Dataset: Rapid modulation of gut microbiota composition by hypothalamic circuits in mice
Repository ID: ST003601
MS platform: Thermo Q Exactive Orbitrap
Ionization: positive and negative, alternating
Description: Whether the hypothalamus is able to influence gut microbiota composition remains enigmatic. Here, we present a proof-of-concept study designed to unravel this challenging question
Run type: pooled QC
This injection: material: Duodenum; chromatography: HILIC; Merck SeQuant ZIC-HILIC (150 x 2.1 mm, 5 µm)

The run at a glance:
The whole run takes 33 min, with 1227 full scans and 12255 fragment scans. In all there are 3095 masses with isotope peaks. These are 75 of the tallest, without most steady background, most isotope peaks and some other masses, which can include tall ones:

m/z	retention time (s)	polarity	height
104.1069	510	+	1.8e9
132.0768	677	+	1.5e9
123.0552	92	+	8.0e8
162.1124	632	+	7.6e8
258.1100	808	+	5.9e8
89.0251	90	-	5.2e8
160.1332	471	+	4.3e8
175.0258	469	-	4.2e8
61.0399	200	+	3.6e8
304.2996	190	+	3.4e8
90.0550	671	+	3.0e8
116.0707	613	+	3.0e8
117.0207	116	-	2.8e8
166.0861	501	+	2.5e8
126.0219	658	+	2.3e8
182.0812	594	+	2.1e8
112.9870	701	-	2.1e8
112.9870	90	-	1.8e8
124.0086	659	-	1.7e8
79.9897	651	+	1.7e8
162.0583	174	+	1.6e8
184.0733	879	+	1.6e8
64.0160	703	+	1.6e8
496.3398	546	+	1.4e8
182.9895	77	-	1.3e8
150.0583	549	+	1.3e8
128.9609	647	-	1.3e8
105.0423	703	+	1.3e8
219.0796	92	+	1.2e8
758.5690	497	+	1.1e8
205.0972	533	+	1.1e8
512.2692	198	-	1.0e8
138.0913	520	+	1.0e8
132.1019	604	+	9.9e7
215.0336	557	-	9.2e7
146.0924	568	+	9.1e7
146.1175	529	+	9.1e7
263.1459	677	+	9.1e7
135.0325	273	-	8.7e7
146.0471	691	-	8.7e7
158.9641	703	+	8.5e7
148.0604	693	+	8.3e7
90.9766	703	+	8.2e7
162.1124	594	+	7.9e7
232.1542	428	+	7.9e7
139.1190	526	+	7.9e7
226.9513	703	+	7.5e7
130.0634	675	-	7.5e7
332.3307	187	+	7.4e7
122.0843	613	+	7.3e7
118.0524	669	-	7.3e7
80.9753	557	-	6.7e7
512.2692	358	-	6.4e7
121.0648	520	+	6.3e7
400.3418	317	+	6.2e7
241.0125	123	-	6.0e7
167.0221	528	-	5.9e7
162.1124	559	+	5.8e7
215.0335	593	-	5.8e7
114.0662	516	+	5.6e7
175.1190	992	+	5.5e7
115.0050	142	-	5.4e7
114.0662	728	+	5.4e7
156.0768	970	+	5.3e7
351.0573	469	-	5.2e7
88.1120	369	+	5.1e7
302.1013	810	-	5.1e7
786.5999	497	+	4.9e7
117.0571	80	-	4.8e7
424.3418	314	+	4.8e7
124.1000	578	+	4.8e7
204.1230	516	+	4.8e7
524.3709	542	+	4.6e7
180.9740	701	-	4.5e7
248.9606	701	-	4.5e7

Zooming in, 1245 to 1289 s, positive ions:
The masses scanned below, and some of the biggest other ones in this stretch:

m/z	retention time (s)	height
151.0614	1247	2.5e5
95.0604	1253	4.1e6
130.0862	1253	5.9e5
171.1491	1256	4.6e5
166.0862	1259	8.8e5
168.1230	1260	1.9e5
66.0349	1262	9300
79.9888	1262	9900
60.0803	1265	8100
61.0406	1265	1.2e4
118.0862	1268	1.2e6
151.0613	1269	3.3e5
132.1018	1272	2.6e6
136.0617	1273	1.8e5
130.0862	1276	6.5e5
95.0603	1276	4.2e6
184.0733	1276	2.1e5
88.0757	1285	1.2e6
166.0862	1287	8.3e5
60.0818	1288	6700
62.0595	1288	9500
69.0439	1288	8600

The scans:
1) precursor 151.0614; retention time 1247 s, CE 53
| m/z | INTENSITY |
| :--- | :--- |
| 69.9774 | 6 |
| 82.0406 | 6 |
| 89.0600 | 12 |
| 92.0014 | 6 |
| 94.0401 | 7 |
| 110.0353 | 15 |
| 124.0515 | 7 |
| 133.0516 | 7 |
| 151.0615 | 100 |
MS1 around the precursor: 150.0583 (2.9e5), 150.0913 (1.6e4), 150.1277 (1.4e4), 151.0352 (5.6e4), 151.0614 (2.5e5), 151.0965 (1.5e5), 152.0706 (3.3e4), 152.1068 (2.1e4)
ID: The ion is C6H7N4O+. Likely class: Imidazopyrimidines.
Peak assignments: m/z 82.0406 C3H4N3+; m/z 92.0014 C4N2O+•; m/z 94.0401 C4H4N3+; m/z 110.0353 C4H4N3O+; m/z 124.0515 C5H6N3O+; m/z 133.0516 C6H5N4+; m/z 151.0615 C6H7N4O+ (precursor)

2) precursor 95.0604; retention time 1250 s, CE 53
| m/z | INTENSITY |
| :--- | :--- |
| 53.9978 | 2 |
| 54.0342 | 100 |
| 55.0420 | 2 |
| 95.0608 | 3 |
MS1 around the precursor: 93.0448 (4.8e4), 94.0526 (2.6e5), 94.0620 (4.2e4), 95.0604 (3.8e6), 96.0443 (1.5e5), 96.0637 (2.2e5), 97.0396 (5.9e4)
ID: The ion is C5H7N2+.
Peak assignments: m/z 54.0342 C3H4N+; m/z 95.0608 C5H7N2+ (precursor)

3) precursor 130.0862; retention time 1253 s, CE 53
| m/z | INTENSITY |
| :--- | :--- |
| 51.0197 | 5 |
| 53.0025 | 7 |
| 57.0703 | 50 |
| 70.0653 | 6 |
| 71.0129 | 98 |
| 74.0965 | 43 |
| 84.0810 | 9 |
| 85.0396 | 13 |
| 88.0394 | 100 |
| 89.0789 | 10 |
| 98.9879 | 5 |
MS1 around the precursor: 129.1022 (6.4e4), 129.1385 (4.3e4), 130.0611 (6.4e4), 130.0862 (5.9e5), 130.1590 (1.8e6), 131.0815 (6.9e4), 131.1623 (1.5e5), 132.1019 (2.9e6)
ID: C6H12NO2+; most likely C6H11NO2 as [M+H]+. No structure assigned.
Chance of each structure for C6H11NO2 [M+H]+: CC(C)NC(=O)C=CO (in silico): 9%; 3-propoxyprop-2-enamide, CCCOC=CC(N)=O: 3%; 3-hydroxy-N-propylprop-2-enamide, CCCNC(=O)C=CO: 3%; other: 85%
Peak assignments: m/z 53.0025 C3HO+; m/z 57.0703 C4H9+; m/z 70.0653 C4H8N+; m/z 71.0129 C3H3O2+; m/z 74.0965 C4H12N+; m/z 84.0810 C5H10N+; m/z 88.0394 C3H6NO2+

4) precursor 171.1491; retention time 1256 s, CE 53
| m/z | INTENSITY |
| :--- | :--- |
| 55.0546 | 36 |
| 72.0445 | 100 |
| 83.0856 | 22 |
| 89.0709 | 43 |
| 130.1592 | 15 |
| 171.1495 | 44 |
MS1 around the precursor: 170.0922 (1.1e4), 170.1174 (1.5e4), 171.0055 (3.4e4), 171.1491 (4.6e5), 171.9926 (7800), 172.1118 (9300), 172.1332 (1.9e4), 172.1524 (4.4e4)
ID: C9H19N2O+; most likely C9H18N2O as [M+H]+. No structure assigned.
Chance of each structure for C9H18N2O [M+H]+: 3-Cyclohexyl-1,1-dimethylurea, CN(C)C(=O)NC1CCCCC1: 26%; other: 74%
Peak assignments: m/z 55.0546 C4H7+; m/z 72.0445 C3H6NO+; m/z 83.0856 C6H11+; m/z 89.0709 C3H9N2O+; m/z 171.1495 C9H19N2O+ (precursor)

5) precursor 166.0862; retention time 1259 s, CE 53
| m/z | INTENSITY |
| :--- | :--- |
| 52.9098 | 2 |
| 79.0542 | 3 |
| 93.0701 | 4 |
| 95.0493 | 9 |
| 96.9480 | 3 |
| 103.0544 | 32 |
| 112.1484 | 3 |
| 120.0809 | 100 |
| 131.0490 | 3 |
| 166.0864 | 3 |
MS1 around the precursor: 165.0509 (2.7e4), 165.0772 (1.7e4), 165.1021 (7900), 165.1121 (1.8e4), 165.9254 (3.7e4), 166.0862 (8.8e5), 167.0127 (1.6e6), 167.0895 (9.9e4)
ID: Phenylalanine, C9H11NO2, [M+H]+, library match (level 2). SMILES NC(Cc1ccccc1)C(=O)O. Belongs to Organic acids and derivatives / Carboxylic acids and derivatives.
Peak assignments: m/z 79.0542 C6H7+; m/z 93.0701 C7H9+; m/z 95.0493 C6H7O+; m/z 103.0544 C8H7+; m/z 120.0809 C8H10N+; m/z 166.0864 C9H12NO2+ (precursor)

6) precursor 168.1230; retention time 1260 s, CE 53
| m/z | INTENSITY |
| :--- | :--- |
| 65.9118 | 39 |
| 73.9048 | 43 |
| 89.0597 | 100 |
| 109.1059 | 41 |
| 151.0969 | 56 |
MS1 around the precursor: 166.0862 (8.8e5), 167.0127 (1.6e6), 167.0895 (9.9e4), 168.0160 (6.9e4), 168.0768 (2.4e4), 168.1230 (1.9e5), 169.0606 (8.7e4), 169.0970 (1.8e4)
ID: The ion is C6H18NO4+.
Chance of each structure for C6H14O4 [M+NH4]+: Triethylene glycol, OCCOCCOCCO: 37%; other: 63%
Peak assignments: m/z 89.0597 C4H9O2+; m/z 151.0969 C6H15O4+

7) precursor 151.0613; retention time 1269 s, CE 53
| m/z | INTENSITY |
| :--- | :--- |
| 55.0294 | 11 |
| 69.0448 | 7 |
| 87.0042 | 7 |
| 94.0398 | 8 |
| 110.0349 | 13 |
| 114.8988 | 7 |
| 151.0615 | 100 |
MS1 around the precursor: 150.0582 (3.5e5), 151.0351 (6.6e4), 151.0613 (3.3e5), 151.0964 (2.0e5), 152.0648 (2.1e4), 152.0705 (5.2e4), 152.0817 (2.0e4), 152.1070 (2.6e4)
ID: The ion is C6H7N4O+.
Peak assignments: m/z 55.0294 C2H3N2+; m/z 69.0448 C3H5N2+; m/z 94.0398 C4H4N3+; m/z 110.0349 C4H4N3O+; m/z 151.0615 C6H7N4O+ (precursor)

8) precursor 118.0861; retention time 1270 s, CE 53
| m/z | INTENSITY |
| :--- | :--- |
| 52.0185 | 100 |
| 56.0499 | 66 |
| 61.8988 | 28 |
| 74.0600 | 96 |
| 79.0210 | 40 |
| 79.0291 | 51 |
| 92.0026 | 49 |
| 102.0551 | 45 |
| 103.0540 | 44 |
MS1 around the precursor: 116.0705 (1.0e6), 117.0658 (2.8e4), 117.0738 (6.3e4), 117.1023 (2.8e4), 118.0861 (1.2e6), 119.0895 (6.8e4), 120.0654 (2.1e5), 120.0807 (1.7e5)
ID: The ion is C5H12NO2+.
Peak assignments: m/z 52.0185 C3H2N+; m/z 56.0499 C3H6N+; m/z 74.0600 C3H8NO+; m/z 102.0551 C4H8NO2+

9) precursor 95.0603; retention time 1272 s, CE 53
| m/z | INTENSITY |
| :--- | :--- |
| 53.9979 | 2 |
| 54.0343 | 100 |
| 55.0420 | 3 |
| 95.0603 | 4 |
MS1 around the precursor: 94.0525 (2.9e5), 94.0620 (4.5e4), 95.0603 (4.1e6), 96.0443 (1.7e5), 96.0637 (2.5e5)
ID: The ion is C5H7N2+.
Peak assignments: m/z 54.0343 C3H4N+; m/z 95.0603 C5H7N2+ (precursor)

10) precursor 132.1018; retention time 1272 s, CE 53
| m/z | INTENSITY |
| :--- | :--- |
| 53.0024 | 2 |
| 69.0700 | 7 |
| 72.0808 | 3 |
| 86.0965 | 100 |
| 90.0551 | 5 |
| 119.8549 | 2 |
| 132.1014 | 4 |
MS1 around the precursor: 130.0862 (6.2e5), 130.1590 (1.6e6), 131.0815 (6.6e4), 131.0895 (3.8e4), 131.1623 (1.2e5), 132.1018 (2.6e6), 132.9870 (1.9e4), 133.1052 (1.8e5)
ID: The ion is C6H14NO2+. Likely class: Carboxylic acids and derivatives.
Peak assignments: m/z 69.0700 C5H9+; m/z 86.0965 C5H12N+; m/z 90.0551 C3H8NO2+; m/z 132.1014 C6H14NO2+ (precursor)

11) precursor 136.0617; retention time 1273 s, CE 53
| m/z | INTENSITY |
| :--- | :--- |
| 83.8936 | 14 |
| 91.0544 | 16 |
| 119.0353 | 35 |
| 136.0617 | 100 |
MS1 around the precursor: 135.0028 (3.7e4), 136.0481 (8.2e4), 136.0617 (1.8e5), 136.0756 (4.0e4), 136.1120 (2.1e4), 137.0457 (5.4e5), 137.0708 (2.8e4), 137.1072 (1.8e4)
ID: The ion is C5H6N5+.
Peak assignments: m/z 119.0353 C5H3N4+; m/z 136.0617 C5H6N5+ (precursor)

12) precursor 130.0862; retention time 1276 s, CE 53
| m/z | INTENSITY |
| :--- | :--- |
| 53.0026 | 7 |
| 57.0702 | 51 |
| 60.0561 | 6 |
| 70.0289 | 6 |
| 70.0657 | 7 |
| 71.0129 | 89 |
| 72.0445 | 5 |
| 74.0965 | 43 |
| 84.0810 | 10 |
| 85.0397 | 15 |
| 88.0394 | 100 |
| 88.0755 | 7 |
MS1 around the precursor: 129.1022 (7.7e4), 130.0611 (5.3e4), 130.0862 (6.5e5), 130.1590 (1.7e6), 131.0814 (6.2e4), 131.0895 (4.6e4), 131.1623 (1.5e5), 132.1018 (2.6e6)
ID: C6H12NO2+; most likely C6H11NO2 as [M+H]+. No structure assigned.
Chance of each structure for C6H11NO2 [M+H]+: CC(C)NC(=O)C=CO (in silico): 9%; 3-propoxyprop-2-enamide, CCCOC=CC(N)=O: 3%; 3-hydroxy-N-propylprop-2-enamide, CCCNC(=O)C=CO: 3%; other: 85%
Peak assignments: m/z 53.0026 C3HO+; m/z 57.0702 C4H9+; m/z 70.0289 C3H4NO+; m/z 70.0657 C4H8N+; m/z 71.0129 C3H3O2+; m/z 72.0445 C3H6NO+; m/z 74.0965 C4H12N+; m/z 84.0810 C5H10N+; m/z 88.0394 C3H6NO2+; m/z 88.0755 C4H10NO+

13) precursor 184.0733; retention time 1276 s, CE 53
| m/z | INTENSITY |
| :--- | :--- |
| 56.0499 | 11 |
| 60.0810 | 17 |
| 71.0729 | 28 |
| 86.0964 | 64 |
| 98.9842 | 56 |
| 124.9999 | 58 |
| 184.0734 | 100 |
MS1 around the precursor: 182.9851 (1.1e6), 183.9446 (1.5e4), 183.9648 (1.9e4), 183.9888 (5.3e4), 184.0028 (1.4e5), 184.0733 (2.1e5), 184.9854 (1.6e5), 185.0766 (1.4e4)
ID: The ion is C5H15NO4P+.
Peak assignments: m/z 56.0499 C3H6N+; m/z 60.0810 C3H10N+; m/z 86.0964 C5H12N+; m/z 98.9842 H4O4P+; m/z 124.9999 C2H6O4P+; m/z 184.0734 C5H15NO4P+ (precursor)

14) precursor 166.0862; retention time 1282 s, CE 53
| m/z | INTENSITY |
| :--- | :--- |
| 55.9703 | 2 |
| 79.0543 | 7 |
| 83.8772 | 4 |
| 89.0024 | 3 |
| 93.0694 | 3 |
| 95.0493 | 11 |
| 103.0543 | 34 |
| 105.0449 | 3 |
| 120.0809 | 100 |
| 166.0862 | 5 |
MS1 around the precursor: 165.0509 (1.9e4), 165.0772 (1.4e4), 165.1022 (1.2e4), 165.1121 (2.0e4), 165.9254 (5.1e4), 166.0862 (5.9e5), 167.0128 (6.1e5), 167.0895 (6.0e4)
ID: [M+H]+, C9H11NO2, NC(Cc1ccccc1)C(=O)O, Phenylalanine [level 2]. Belongs to Organic acids and derivatives > Carboxylic acids and derivatives.
Peak assignments: m/z 79.0543 C6H7+; m/z 93.0694 C7H9+; m/z 95.0493 C6H7O+; m/z 103.0543 C8H7+; m/z 120.0809 C8H10N+ phenylalanine immonium; m/z 166.0862 C9H12NO2+ (precursor)

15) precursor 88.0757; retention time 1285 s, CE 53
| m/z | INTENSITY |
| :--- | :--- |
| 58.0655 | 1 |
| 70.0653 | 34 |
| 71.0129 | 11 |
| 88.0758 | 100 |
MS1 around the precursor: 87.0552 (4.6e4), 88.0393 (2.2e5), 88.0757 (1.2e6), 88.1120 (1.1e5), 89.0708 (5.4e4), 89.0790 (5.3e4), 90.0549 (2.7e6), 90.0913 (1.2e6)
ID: C4H10NO+; most likely C4H9NO as [M+H]+. No structure assigned.
Chance of each structure for C4H9NO [M+H]+: 2-(1-Aziridinyl)ethanol, OCCN1CC1: 15%; pyrrolidin-3-ol, OC1CCNC1: 6%; Morpholine, C1COCCN1: 6%; 3-aminobutan-2-one, CC(=O)C(C)N: 4%; other: 69%
Peak assignments: m/z 70.0653 C4H8N+; m/z 88.0758 C4H10NO+ (precursor)

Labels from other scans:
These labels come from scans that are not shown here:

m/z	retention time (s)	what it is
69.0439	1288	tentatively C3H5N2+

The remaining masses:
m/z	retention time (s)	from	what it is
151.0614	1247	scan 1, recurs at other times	C6H7N4O+ (perhaps background, or a peak's tail)
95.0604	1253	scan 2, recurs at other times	C5H7N2+ (perhaps background, or a peak's tail)
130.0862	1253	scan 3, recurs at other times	probably C6H11NO2 [M+H]+ (perhaps background, or a peak's tail)
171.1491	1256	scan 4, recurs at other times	probably C9H18N2O [M+H]+ (perhaps background, or a peak's tail)
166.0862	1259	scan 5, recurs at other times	putatively Phenylalanine, C9H11NO2 [M+H]+ (perhaps background, or a peak's tail)
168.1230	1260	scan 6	C6H18NO4+
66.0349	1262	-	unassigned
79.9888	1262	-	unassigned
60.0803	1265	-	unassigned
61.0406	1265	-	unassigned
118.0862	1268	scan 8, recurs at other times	C5H12NO2+ (perhaps background, or a peak's tail)
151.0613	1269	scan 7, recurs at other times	C6H7N4O+ (perhaps background, or a peak's tail)
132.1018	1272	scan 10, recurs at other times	C6H14NO2+ (perhaps background, or a peak's tail)
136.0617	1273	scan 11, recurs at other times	C5H6N5+ (perhaps background, or a peak's tail)
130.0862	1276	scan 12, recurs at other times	probably C6H11NO2 [M+H]+ (perhaps background, or a peak's tail)
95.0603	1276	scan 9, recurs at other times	C5H7N2+ (perhaps background, or a peak's tail)
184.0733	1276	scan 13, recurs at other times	C5H15NO4P+ (perhaps background, or a peak's tail)
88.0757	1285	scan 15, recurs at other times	probably C4H9NO [M+H]+ (perhaps background, or a peak's tail)
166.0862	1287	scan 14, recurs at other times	putatively Phenylalanine, C9H11NO2 [M+H]+ (perhaps background, or a peak's tail)
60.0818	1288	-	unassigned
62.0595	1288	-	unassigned